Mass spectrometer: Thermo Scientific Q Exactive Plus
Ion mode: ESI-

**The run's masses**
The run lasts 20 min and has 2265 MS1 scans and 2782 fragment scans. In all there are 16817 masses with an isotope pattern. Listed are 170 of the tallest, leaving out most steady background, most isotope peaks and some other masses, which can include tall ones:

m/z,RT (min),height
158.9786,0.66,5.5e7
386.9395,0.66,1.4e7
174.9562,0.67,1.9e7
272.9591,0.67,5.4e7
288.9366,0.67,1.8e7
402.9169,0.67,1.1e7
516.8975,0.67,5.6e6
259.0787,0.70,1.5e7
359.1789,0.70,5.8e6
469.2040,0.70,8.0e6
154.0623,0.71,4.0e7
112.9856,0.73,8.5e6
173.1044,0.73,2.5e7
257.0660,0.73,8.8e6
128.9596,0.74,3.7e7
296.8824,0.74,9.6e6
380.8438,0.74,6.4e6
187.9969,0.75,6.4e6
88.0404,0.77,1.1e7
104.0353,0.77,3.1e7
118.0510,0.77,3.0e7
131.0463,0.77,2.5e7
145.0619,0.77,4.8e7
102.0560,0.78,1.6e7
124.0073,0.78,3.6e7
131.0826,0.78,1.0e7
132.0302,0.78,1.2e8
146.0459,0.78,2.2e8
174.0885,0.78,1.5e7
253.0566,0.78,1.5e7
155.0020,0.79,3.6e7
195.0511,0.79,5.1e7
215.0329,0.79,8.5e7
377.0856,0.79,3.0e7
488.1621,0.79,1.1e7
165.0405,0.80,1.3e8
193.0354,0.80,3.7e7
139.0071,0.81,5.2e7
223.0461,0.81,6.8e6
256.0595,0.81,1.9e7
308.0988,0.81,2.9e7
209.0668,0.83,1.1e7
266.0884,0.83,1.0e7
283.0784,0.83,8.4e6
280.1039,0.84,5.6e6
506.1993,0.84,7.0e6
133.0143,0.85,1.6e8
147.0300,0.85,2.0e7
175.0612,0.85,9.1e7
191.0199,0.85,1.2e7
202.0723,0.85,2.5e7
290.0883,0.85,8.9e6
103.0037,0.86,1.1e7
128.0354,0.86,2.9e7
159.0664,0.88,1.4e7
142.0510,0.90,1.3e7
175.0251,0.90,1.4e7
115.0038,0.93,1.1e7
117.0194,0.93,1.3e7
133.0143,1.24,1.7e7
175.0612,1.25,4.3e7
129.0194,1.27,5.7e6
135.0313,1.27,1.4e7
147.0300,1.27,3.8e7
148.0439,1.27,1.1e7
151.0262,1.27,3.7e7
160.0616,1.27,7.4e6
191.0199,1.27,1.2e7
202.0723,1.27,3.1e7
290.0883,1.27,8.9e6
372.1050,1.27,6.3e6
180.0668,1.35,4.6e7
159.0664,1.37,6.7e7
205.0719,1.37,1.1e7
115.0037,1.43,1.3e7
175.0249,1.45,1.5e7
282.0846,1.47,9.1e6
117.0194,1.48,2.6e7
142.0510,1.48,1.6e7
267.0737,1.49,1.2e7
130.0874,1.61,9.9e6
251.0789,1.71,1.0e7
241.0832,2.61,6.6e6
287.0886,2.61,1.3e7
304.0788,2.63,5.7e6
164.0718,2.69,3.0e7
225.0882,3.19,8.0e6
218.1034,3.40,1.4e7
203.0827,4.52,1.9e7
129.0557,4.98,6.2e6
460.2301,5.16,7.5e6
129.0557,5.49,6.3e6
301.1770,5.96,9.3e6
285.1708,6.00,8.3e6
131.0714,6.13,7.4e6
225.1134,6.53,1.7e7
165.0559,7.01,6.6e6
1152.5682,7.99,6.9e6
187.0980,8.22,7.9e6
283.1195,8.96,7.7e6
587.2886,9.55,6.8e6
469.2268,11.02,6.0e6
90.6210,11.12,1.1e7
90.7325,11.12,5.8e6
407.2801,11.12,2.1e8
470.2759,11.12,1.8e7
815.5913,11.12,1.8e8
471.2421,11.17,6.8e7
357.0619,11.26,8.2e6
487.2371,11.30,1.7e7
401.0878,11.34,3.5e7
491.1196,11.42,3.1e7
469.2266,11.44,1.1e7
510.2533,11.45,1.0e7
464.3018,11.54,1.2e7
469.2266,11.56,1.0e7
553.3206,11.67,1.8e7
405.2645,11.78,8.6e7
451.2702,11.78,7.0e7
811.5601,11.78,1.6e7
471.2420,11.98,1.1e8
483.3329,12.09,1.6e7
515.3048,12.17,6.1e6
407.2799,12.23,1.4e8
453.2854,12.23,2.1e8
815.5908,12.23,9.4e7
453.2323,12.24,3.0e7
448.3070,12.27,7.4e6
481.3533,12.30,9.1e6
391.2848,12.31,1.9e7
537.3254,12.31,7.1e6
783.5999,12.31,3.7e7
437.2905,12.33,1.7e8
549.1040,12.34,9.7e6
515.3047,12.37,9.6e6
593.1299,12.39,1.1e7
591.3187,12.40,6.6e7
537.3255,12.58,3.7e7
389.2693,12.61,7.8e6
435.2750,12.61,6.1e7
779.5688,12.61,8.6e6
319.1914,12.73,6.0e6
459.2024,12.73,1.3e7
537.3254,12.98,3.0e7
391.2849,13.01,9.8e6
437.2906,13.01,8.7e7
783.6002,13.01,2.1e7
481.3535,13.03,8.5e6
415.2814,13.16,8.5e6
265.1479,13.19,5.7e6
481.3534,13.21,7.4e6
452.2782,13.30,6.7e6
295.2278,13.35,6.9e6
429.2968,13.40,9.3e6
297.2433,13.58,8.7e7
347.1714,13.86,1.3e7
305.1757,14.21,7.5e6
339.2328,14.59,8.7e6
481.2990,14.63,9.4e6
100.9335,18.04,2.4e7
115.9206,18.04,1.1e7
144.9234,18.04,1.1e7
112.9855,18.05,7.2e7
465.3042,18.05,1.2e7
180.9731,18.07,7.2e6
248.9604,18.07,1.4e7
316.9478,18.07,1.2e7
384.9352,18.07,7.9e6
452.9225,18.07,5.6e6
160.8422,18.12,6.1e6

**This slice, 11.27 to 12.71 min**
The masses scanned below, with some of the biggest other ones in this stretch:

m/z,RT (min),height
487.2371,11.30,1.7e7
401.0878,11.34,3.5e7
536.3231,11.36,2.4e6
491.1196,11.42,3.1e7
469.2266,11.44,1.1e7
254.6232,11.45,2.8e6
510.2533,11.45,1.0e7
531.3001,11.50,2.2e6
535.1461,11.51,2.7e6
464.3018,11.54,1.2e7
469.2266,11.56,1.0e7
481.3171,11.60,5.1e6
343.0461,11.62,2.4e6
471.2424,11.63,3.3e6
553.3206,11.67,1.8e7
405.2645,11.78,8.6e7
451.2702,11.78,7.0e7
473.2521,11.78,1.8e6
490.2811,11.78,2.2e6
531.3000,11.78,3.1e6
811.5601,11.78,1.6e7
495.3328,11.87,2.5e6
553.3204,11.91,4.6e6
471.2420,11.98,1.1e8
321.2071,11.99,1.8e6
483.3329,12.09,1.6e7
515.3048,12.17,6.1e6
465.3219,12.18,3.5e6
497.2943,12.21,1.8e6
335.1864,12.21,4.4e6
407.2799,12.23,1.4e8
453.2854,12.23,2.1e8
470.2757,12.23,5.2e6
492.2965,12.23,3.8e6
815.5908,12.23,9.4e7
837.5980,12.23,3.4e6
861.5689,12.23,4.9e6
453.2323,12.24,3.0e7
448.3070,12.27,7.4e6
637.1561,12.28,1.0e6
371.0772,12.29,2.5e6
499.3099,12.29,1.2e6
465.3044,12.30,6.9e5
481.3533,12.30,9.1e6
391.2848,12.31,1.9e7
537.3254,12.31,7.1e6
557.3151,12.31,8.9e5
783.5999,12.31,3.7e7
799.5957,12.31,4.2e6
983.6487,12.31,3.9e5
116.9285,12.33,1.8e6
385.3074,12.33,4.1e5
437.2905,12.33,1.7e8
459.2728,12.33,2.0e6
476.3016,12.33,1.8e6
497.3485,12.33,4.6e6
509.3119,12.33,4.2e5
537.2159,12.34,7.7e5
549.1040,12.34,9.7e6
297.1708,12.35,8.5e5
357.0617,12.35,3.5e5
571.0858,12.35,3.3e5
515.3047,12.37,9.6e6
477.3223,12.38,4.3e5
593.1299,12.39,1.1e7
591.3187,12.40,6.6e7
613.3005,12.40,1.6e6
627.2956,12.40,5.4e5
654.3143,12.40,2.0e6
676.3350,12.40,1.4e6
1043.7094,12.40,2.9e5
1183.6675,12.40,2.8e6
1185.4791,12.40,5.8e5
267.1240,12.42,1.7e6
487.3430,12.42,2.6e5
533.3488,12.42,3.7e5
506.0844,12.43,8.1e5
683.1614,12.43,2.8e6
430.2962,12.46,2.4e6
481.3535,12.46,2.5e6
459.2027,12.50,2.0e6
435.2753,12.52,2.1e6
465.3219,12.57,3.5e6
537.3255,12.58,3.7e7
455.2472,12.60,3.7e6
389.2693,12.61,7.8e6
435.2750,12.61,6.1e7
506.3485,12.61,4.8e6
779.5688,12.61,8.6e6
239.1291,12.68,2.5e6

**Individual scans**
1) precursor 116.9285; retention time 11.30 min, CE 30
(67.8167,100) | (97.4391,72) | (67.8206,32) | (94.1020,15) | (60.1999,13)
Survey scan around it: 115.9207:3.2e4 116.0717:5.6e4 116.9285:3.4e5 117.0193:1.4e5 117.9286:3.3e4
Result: Likely inorganic or metal-containing ion. A better scan would help confirm this.

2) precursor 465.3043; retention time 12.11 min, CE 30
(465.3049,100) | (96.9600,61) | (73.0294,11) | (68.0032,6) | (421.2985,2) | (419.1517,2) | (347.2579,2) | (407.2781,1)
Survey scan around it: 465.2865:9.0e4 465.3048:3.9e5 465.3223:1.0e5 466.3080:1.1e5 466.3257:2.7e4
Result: Likely cholesterol sulfate, CC(C)CCCC(C)C1CCC2C3CC=C4CC(OS(=O)(=O)O)CCC4(C)C3CCC12C or a close isomer (C27H46O4S, [M-H]-). Likely class: Steroids and steroid derivatives.
Ranked candidates for C27H46O4S [M-H]-:
cholesterol sulfate, CC(C)CCCC(C)C1CCC2C3CC=C4CC(OS(=O)(=O)O)CCC4(C)C3CCC12C, p=41%
CC(CCC(C)(C)C)C1CCC2C3CC=C4CC(OS(=O)(=O)O)CCC4(C)C3CCC12C, p=4%
CC(C)CCCC(C)C1CC2C3CC=C4CC(OS(=O)(=O)O)CCC4(C)C3CCC2(C)C1, p=3%
CC(C)CCCC(C)C1CCC2C3CC=C4CCCC(OS(=O)(=O)O)C4(C)C3CCC12C, p=3%
none of these, p=49%
Assigned peaks:
465.3049 = C27H45O4S- precursor
96.9600 = HO4S-
73.0294 = C3H5O2-

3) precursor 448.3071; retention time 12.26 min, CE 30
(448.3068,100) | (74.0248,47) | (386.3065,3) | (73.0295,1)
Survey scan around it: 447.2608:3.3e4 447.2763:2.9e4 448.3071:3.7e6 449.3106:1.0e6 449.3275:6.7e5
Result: Likely formula C26H43NO5 ([M-H]-, ion C26H42NO5-). Likely class: Steroids and steroid derivatives.
Ranked candidates for C26H43NO5 [M-H]-:
glycodeoxycholic acid, CC(CCC(=O)NCC(=O)O)C1CCC2C3CCC4CC(O)CCC4(C)C3CC(O)C12C, p=11%
CC(CCC(=O)O)C1CCC2C3C(O)CC4CC(NCC(=O)O)CCC4(C)C3CCC12C (in silico), p=8%
Glycohyodeoxycholic acid, CC(CCC(=O)NCC(=O)O)C1CCC2C3CC(O)C4CC(O)CCC4(C)C3CCC12C, p=7%
Glycoursodeoxycholic acid, CC(CCC(=O)NCC(=O)O)C1CCC2C3C(O)CC4CC(O)CCC4(C)C3CCC12C, p=5%
none of these, p=69%
Assigned peaks:
448.3068 = C26H42NO5- precursor
386.3065 = C25H40NO2- (loss of CH2O3)
74.0248 = C2H4NO2-

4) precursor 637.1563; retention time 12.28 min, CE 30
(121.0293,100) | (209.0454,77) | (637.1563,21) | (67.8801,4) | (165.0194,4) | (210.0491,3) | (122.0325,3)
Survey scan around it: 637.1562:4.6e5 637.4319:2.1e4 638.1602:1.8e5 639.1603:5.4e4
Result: Tentatively O=C(OCCO)c1ccc(C(=O)OCCOC(=O)c2ccc(C(=O)OCCOC(=O)c3ccc(C(=O)OCCO)cc3)cc2)cc1 (C32H30O14, [M-H]-).
Ranked candidates for C32H30O14 [M-H]-:
O=C(OCCO)c1ccc(C(=O)OCCOC(=O)c2ccc(C(=O)OCCOC(=O)c3ccc(C(=O)OCCO)cc3)cc2)cc1, p=68%
O=C(OCCO)c1cccc(C(=O)OCCOC(=O)c2ccc(C(=O)OCCOC(=O)c3cccc(C(=O)OCCO)c3)cc2)c1, p=5%
none of these, p=27%
Assigned peaks:
637.1563 = C32H29O14- precursor
209.0454 = C10H9O5-
121.0293 = C7H5O2-

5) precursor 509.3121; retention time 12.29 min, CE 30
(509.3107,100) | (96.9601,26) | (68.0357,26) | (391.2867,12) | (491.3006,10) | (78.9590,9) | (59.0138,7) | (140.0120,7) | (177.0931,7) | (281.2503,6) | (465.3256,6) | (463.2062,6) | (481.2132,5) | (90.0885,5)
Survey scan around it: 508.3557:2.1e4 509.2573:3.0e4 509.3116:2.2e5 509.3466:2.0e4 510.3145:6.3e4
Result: Tentative composition C28H45O8-. A better scan would help confirm this.

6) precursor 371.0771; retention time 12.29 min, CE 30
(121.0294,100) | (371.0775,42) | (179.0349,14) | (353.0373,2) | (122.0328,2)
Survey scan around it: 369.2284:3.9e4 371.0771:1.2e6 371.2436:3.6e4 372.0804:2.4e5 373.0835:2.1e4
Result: Likely formula C19H16O8 ([M-H]-, ion C19H15O8-).
Assigned peaks:
371.0775 = C19H15O8- precursor
179.0349 = C9H7O4-
121.0294 = C7H5O2-

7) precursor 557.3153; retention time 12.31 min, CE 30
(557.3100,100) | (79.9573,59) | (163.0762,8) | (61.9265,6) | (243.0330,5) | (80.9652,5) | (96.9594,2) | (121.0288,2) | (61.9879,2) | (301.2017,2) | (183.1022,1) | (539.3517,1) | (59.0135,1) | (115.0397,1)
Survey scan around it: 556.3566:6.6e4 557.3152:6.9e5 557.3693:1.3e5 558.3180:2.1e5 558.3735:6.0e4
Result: Tentative formulas, best first: C29H49O8S-, score 0.69. If C29H49O8S-: fragments: 243.0330 C10H11O5S-, 163.0762 C10H11O2-, 80.9652 HO3S-.

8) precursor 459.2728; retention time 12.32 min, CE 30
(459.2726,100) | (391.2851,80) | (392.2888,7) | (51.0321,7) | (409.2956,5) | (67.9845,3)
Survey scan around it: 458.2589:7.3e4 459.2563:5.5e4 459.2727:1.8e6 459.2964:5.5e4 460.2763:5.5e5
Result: Composition C25H40NaO6-; not identified further. Another ion of the same compound would help confirm this.
Assigned peaks:
459.2726 = C25H40NaO6- precursor
391.2851 = C24H39O4- (loss of CHNaO2)

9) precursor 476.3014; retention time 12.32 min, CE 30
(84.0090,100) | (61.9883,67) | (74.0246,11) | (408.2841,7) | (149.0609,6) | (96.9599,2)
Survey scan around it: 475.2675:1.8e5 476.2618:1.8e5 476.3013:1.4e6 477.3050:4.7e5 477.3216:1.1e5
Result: Tentative composition C27H42NO6-. Another ion of the same compound would help confirm this.
Assigned peaks:
149.0609 = C9H9O2-
84.0090 = C3H2NO2-
74.0246 = C2H4NO2-

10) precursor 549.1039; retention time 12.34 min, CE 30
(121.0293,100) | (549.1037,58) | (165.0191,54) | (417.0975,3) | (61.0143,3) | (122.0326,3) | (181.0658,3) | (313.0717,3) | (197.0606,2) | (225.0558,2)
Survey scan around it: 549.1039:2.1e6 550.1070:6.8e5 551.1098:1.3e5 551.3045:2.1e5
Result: Tentatively O=C(O)c1ccc(C(=O)OCCOC(=O)c2ccc(C(=O)OCCOC(=O)c3ccc(C(=O)O)cc3)cc2)cc1 or a related isomer (C28H22O12, [M-H]-).
Ranked candidates for C28H22O12 [M-H]-:
O=C(O)c1ccc(C(=O)OCCOC(=O)c2ccc(C(=O)OCCOC(=O)c3ccc(C(=O)O)cc3)cc2)cc1, p=38%
none of these, p=62%
Assigned peaks:
549.1037 = C28H21O12- precursor
165.0191 = C8H5O4-
121.0293 = C7H5O2-

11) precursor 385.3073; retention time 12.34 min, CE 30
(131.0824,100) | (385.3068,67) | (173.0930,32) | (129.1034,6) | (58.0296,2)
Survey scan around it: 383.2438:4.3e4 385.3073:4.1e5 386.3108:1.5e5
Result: Likely 3-hydroxyhexadecanoyl ornithine, CCCCCCCCCCCCCC(O)CC(=O)NC(CCCN)C(=O)O or a close isomer (C21H42N2O4, [M-H]-). Likely class: Carboxylic acids and derivatives.
Ranked candidates for C21H42N2O4 [M-H]-:
3-hydroxyhexadecanoyl ornithine, CCCCCCCCCCCCCC(O)CC(=O)NC(CCCN)C(=O)O, p=50%
none of these, p=50%
Assigned peaks:
385.3068 = C21H41N2O4- precursor
173.0930 = C7H13N2O3-
131.0824 = C5H11N2O2-
129.1034 = C6H13N2O-

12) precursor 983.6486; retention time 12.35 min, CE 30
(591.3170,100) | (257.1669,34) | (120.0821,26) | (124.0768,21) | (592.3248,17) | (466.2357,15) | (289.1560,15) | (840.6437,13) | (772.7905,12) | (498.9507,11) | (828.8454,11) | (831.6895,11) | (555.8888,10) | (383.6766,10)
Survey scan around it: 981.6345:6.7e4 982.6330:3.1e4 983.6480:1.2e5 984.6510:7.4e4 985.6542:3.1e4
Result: No confident match or formula.

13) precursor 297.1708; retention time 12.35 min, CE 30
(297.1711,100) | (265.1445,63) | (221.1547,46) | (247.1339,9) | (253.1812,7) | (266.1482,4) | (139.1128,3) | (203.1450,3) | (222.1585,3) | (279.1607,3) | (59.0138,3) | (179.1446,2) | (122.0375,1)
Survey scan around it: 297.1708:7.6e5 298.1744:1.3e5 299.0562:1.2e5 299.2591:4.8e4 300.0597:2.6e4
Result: Likely formula C16H26O5 ([M-H]-, ion C16H25O5-).
Ranked candidates for C16H26O5 [M-H]-:
9-(2-methoxy-3,4-dimethyl-5-oxofuran-2-yl)nonanoic acid, COC1(CCCCCCCCC(=O)O)OC(=O)C(C)=C1C (in silico), p=13%
none of these, p=87%
Assigned peaks:
297.1711 = C16H25O5- precursor
279.1607 = C16H23O4- (loss of H2O)
265.1445 = C15H21O4- (loss of CH4O)
253.1812 = C15H25O3- (loss of CO2)
247.1339 = C15H19O3-
221.1547 = C14H21O2- (loss of C2H4O3)
203.1450 = C14H19O- (loss of C2H6O4)
139.1128 = C9H15O-
59.0138 = C2H3O2-

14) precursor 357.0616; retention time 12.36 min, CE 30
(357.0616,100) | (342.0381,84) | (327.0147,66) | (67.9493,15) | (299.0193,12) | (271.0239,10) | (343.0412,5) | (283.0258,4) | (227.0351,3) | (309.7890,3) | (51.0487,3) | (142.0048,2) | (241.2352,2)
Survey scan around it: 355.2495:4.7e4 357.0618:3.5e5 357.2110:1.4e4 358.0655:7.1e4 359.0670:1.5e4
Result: Likely formula C18H14O8 ([M-H]-, ion C18H13O8-).
Ranked candidates for C18H14O8 [M-H]-:
Dichotomitin, COc1cc(-c2coc3cc4c(c(O)c3c2=O)OCO4)cc(O)c1OC, p=12%
none of these, p=88%
Assigned peaks:
357.0616 = C18H13O8- precursor
342.0381 = C17H10O8-•

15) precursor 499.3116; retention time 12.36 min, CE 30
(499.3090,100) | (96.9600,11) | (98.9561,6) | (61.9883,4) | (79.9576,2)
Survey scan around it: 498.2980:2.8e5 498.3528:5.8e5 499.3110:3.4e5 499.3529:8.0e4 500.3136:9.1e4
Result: Composition C27H47O6S-; not identified further. Likely class: Steroids and steroid derivatives. A better scan would help confirm this.
Assigned peaks:
499.3090 = C27H47O6S- precursor
96.9600 = HO4S-

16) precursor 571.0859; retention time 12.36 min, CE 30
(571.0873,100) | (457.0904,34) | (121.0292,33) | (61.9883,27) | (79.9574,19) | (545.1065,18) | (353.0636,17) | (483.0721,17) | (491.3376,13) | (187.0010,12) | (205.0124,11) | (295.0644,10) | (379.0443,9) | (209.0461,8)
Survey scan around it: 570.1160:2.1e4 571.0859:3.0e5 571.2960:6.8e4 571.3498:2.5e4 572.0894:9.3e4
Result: Appears at about the same time as scan 10, and the two masses fit one molecule, C28H22O12, as [M-H]- there and [M+Na-2H]- here. So this ion is probably C28H20NaO12-.
Assigned peaks:
571.0873 = C28H20NaO12- precursor
483.0721 = C27H15O9-
457.0904 = C24H18NaO8-
379.0443 = C18H12NaO8-
353.0636 = C17H14NaO7-
209.0461 = C10H9O5-
205.0124 = C8H6NaO5-
121.0292 = C7H5O2-

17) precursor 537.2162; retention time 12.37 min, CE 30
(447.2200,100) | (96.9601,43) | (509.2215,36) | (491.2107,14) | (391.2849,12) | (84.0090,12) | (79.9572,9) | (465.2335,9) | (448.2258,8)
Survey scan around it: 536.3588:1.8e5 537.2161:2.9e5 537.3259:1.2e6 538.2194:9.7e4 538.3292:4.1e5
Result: Neutral losses: CO to 509.2215. The spectrum may be mixed.

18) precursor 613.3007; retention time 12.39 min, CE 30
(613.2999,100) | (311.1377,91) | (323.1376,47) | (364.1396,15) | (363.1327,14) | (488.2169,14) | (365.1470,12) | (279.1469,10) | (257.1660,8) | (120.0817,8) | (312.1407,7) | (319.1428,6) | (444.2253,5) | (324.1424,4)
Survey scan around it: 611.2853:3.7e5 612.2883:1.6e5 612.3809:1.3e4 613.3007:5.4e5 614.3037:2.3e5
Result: Likely formula C33H44N4O6 ([M+Na-2H]-, ion C33H42N4NaO6-). Likely class: Tetrapyrroles and derivatives. Another ion of the same compound would help confirm this.
Assigned peaks:
613.2999 = C33H42N4NaO6- precursor
488.2169 = C26H31N3NaO5-
444.2253 = C25H31N3NaO3-
363.1327 = C19H20N2NaO4-
323.1376 = C17H20N2NaO3-
319.1428 = C18H20N2NaO2-
311.1377 = C16H20N2NaO3-
257.1660 = C16H21N2O-
120.0817 = C8H10N-

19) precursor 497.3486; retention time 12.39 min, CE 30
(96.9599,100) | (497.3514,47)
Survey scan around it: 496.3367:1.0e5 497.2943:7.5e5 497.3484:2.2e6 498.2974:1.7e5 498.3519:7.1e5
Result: Tentative composition C28H49O7-. A better scan would help confirm this.

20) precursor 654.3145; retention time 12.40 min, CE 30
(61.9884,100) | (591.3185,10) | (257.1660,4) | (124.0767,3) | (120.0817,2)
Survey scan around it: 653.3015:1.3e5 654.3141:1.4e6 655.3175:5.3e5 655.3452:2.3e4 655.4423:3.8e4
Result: Comes out with scan 18, and together they fit one molecule, C33H44N4O6, as [M+Na-2H]- there and [M+NO3]- here. Going by this scan only: Not annotated.

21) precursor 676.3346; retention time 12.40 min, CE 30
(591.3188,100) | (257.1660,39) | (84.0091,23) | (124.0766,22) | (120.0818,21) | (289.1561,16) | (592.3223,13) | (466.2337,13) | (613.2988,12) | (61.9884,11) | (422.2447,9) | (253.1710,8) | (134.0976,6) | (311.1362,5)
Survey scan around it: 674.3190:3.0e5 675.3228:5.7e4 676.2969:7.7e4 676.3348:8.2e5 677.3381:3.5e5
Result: Unknown.

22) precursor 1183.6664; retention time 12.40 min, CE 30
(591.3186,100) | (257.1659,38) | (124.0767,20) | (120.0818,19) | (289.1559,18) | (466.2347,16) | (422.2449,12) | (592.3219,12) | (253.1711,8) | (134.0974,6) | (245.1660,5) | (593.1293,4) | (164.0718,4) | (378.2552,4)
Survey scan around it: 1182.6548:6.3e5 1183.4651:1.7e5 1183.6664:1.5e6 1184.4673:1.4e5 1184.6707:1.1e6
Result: Unknown.

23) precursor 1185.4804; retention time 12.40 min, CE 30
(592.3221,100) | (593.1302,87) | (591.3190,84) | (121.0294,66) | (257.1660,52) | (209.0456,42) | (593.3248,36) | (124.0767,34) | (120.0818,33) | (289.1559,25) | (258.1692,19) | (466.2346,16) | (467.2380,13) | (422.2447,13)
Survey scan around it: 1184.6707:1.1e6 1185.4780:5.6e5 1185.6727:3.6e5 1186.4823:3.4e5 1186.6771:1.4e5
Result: No confident match or formula.

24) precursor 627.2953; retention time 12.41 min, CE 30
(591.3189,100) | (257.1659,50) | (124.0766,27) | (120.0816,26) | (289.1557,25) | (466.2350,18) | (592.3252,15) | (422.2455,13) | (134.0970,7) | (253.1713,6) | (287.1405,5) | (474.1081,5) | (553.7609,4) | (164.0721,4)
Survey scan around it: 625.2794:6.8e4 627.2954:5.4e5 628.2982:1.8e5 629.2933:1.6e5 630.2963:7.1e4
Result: Appears at about the same time as scan 18, and together they fit one molecule, C33H44N4O6, as [M+Na-2H]- there and [M+Cl]- here. That would make the ion C33H44ClN4O6-.
Ranked candidates for C33H44N4O6 [M+Cl]-:
CCC1=C(C)C(Cc2[nH]c(Cc3[nH]c(C=C4NC(=O)C(C)C4CC)c(C)c3CCC(=O)O)c(CCC(=O)O)c2C)NC1=O, p=24%
CCC1=C(C)C(Cc2[nH]c(Cc3[nH]c(CC4NC(=O)C(CC)=C4C)c(C)c3CCC(=O)O)c(CCC(=O)O)c2C)NC1=O, p=4%
none of these, p=72%
Assigned peaks:
591.3189 = C33H43N4O6- (loss of HCl)
289.1557 = C16H21N2O3-
287.1405 = C16H19N2O3-
257.1659 = C16H21N2O-
253.1713 = C17H21N2-
164.0721 = C9H10NO2-
134.0970 = C9H12N-
124.0766 = C7H10NO-
120.0816 = C8H10N-

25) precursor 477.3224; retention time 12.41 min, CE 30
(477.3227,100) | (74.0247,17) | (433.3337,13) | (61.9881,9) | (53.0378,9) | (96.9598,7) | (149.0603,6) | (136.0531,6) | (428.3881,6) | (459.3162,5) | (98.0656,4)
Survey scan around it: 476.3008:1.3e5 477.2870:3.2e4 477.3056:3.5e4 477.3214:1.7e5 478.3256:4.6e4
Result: Tentative composition C28H45O6-.

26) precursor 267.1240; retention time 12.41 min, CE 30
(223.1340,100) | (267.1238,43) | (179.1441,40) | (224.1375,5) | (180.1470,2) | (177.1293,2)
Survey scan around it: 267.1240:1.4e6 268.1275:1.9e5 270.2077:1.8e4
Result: Likely formula C14H20O5 ([M-H]-, ion C14H19O5-).
Ranked candidates for C14H20O5 [M-H]-:
CCCCCc1oc(CCC(=O)O)c(C(=O)O)c1C, p=45%
2-(2-carboxyethyl)-4,5-dipropylfuran-3-carboxylic acid, CCCc1oc(CCC(=O)O)c(C(=O)O)c1CCC, p=4%
none of these, p=51%
Assigned peaks:
267.1238 = C14H19O5- precursor
223.1340 = C13H19O3- (loss of CO2)
179.1441 = C12H19O- (loss of C2O4)

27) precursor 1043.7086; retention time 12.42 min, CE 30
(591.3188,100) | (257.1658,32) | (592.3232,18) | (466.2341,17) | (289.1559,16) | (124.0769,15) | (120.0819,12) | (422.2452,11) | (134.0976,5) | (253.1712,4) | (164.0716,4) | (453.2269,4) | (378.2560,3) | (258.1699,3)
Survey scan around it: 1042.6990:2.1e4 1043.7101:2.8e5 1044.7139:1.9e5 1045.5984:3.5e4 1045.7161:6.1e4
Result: Not annotated.

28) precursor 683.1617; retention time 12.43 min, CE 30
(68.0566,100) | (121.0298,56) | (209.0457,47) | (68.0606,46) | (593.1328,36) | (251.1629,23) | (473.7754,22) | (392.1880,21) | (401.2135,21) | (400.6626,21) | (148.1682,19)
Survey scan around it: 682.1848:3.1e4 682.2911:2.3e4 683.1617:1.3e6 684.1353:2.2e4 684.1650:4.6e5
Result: Tentative composition C33H31O16-. Some main peaks are unassigned, so the spectrum may be mixed.

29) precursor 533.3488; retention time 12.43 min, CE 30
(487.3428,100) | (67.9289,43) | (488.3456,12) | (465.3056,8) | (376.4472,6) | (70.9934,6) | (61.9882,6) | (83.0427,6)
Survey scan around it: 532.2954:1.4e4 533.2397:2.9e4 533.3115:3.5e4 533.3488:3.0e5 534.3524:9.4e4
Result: Composition C31H49O7-; not identified further. Likely class: Prenol lipids.
Assigned peaks:
487.3428 = C30H47O5- (loss of CH2O2)

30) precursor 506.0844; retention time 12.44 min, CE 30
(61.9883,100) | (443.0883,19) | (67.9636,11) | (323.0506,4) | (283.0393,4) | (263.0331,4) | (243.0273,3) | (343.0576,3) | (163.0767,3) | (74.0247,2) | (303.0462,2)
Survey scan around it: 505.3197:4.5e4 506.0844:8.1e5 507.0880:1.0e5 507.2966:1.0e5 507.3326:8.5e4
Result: Tentative formulas, best first: C14H25N3O13PS-, score 0.22.

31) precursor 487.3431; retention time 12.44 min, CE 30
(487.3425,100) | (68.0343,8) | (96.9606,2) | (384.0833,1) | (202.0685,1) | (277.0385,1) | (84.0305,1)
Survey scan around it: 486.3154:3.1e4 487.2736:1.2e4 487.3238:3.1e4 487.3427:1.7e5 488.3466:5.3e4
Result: Elutes with scan 29, which has this ion among its fragments, so it may be a piece formed before the scan. Without that clue: Tentative composition C30H47O5-.

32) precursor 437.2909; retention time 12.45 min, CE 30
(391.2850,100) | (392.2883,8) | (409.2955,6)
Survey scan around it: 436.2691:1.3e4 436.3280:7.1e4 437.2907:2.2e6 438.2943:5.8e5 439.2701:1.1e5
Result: Composition C25H41O6-; not identified further. Likely class: Steroids and steroid derivatives.
Assigned peaks:
409.2955 = C24H41O5- (loss of CO)
391.2850 = C24H39O4- (loss of CH2O2)

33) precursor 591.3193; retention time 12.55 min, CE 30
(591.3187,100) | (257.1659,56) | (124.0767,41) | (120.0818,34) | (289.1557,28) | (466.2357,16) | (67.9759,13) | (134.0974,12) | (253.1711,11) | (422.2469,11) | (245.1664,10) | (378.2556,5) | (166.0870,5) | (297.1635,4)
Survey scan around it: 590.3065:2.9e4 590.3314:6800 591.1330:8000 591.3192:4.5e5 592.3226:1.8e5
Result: Elutes with scan 18, and together they fit one molecule, C33H44N4O6, as [M+Na-2H]- there and [M-H]- here. That would make the ion C33H43N4O6-.
Ranked candidates for C33H44N4O6 [M-H]-:
Urobilinogen, CCC1=C(C)C(Cc2[nH]c(Cc3[nH]c(CC4NC(=O)C(C)=C4CC)c(C)c3CCC(=O)O)c(CCC(=O)O)c2C)NC1=O, p=43%
CCC1=C(C)C(Cc2[nH]c(Cc3[nH]c(CC4NC(=O)C(CC)=C4C)c(C)c3CCC(=O)O)c(CCC(=O)O)c2C)NC1=O, p=6%
none of these, p=51%
Assigned peaks:
591.3187 = C33H43N4O6- precursor
378.2556 = C24H32N3O-
289.1557 = C16H21N2O3-
257.1659 = C16H21N2O-
253.1711 = C17H21N2-
245.1664 = C15H21N2O-
166.0870 = C9H12NO2-
134.0974 = C9H12N-
124.0767 = C7H10NO-
120.0818 = C8H10N-

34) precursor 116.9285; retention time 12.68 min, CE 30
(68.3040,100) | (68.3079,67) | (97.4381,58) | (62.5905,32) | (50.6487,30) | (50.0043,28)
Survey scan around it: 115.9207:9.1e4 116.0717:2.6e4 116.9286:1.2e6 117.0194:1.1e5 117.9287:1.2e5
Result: Likely inorganic or metal-containing ion. A better scan would help confirm this.

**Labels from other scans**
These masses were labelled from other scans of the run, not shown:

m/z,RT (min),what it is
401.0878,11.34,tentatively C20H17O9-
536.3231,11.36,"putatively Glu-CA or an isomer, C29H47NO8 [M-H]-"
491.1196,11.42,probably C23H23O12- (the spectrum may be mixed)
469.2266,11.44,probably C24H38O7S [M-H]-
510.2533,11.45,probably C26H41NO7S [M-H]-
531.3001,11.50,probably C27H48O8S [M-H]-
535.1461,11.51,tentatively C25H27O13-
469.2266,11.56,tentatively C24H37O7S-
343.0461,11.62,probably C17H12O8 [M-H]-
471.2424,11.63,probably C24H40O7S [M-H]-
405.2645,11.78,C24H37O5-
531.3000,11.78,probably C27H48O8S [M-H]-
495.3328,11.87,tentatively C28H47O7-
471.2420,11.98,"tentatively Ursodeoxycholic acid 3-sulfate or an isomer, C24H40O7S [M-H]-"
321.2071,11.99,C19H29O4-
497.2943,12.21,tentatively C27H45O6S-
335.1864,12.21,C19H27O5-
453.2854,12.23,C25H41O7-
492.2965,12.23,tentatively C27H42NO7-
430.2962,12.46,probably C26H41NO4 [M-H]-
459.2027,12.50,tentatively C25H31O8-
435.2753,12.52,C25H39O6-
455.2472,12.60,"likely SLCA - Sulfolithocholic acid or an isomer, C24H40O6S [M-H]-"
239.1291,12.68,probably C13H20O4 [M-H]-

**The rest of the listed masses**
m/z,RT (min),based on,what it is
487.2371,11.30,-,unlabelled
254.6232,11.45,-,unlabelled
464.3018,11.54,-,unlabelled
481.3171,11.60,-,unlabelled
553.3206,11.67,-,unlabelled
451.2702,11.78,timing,probably [M+HCOO]- of the molecule that gives 405.2645 (C24H38O5)
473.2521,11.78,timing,probably [M-H+HCOONa]- of the molecule that gives 405.2645 (C24H38O5)
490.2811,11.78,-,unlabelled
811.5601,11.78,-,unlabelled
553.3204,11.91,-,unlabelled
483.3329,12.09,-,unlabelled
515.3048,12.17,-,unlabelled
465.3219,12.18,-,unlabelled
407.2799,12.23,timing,probably [M-H]- of the molecule that gives 453.2854 (C24H40O5)
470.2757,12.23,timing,probably [M+NO3]- of the molecule that gives 453.2854 (C24H40O5)
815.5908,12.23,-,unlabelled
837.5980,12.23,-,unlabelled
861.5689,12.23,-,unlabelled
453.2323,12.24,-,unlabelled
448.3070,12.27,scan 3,probably C26H43NO5 [M-H]-
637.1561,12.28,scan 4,"tentatively O=C(OCCO)c1ccc(C(=O)OCCOC(=O)c2ccc(C(=O)OCCOC(=O)c3ccc(C(=O)OCCO)cc3)cc2)cc1, C32H30O14 [M-H]-, usually a lab contaminant"
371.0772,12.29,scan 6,probably C19H16O8 [M-H]-
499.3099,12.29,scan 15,probably C27H47O6S-
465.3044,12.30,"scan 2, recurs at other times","likely cholesterol sulfate or an isomer, C27H46O4S [M-H]- (perhaps background, or a peak's tail)"
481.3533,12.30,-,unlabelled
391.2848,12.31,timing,probably [M-H]- of the molecule that gives 437.2905 (C24H40O4)
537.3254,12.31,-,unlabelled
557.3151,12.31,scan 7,unlabelled
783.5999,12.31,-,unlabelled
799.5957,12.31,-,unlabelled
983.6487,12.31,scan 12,unlabelled
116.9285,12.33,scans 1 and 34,probably an inorganic or metal-containing ion
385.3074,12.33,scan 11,"likely 3-hydroxyhexadecanoyl ornithine or an isomer, C21H42N2O4 [M-H]-"
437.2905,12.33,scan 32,"C25H41O6-, which with 391.2848 and 459.2728 fits [M+HCOO]- of C24H40O4"
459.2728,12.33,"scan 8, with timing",probably [M-H+HCOONa]- of the molecule that gives 437.2905 (C24H40O4)
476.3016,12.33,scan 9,tentatively C27H42NO6-
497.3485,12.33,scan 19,tentatively C28H49O7-
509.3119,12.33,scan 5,tentatively C28H45O8-
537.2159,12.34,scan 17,unlabelled
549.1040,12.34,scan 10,"tentatively O=C(O)c1ccc(C(=O)OCCOC(=O)c2ccc(C(=O)OCCOC(=O)c3ccc(C(=O)O)cc3)cc2)cc1 or an isomer, C28H22O12 [M-H]-, usually a lab contaminant"
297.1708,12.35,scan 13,probably C16H26O5 [M-H]-
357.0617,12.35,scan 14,probably C18H14O8 [M-H]-
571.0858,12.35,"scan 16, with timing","probably [M+Na-2H]- of the molecule that gives 549.1040 (C28H22O12), usually a lab contaminant"
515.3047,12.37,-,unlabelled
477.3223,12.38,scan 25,tentatively C28H45O6-
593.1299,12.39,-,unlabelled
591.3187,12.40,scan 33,probably C33H44N4O6 [M-H]-
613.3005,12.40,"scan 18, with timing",probably [M+Na-2H]- of the molecule that gives 591.3187 (C33H44N4O6)
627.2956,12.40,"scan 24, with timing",probably [M+Cl]- of the molecule that gives 591.3187 (C33H44N4O6)
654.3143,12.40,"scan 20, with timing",probably [M+NO3]- of the molecule that gives 591.3187 (C33H44N4O6)
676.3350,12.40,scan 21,unlabelled
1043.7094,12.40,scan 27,unlabelled
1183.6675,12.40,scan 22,unlabelled
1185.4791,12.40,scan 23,unlabelled
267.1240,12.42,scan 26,probably C14H20O5 [M-H]-
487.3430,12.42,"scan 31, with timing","C30H47O5-, probably an in-source fragment of the molecule that gives 533.3488 (C31H49O7-)"
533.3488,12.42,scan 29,C31H49O7-
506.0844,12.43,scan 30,unlabelled
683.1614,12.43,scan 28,tentatively C33H31O16- (the spectrum may be mixed)
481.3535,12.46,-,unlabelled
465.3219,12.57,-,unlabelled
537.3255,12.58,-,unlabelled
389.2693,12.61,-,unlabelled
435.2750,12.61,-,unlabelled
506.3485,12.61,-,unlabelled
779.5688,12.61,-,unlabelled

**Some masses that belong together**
- At 11.78 min, 3 masses probably come from one molecule, C24H38O5: 405.2645 [M-H]-, 451.2702 [M+HCOO]- and 473.2521 [M-H+HCOONa]-.
- At 12.23 min, 3 masses probably come from one molecule, C24H40O5: 453.2854 [M+HCOO]-, 407.2799 [M-H]- and 470.2757 [M+NO3]-.
- At 12.33 min, 3 masses probably come from one molecule, C24H40O4: 437.2905 [M+HCOO]-, 391.2848 [M-H]- and 459.2728 [M-H+HCOONa]-.
- At 12.34 min, 2 masses probably come from one molecule, tentatively O=C(O)c1ccc(C(=O)OCCOC(=O)c2ccc(C(=O)OCCOC(=O)c3ccc(C(=O)O)cc3)cc2)cc1 or an isomer (C28H22O12), usually a lab contaminant: 549.1040 [M-H]- and 571.0858 [M+Na-2H]-.
- At 12.40 min, 4 masses probably come from one molecule, C33H44N4O6: 591.3187 [M-H]-, 627.2956 [M+Cl]-, 654.3143 [M+NO3]- and 613.3005 [M+Na-2H]-.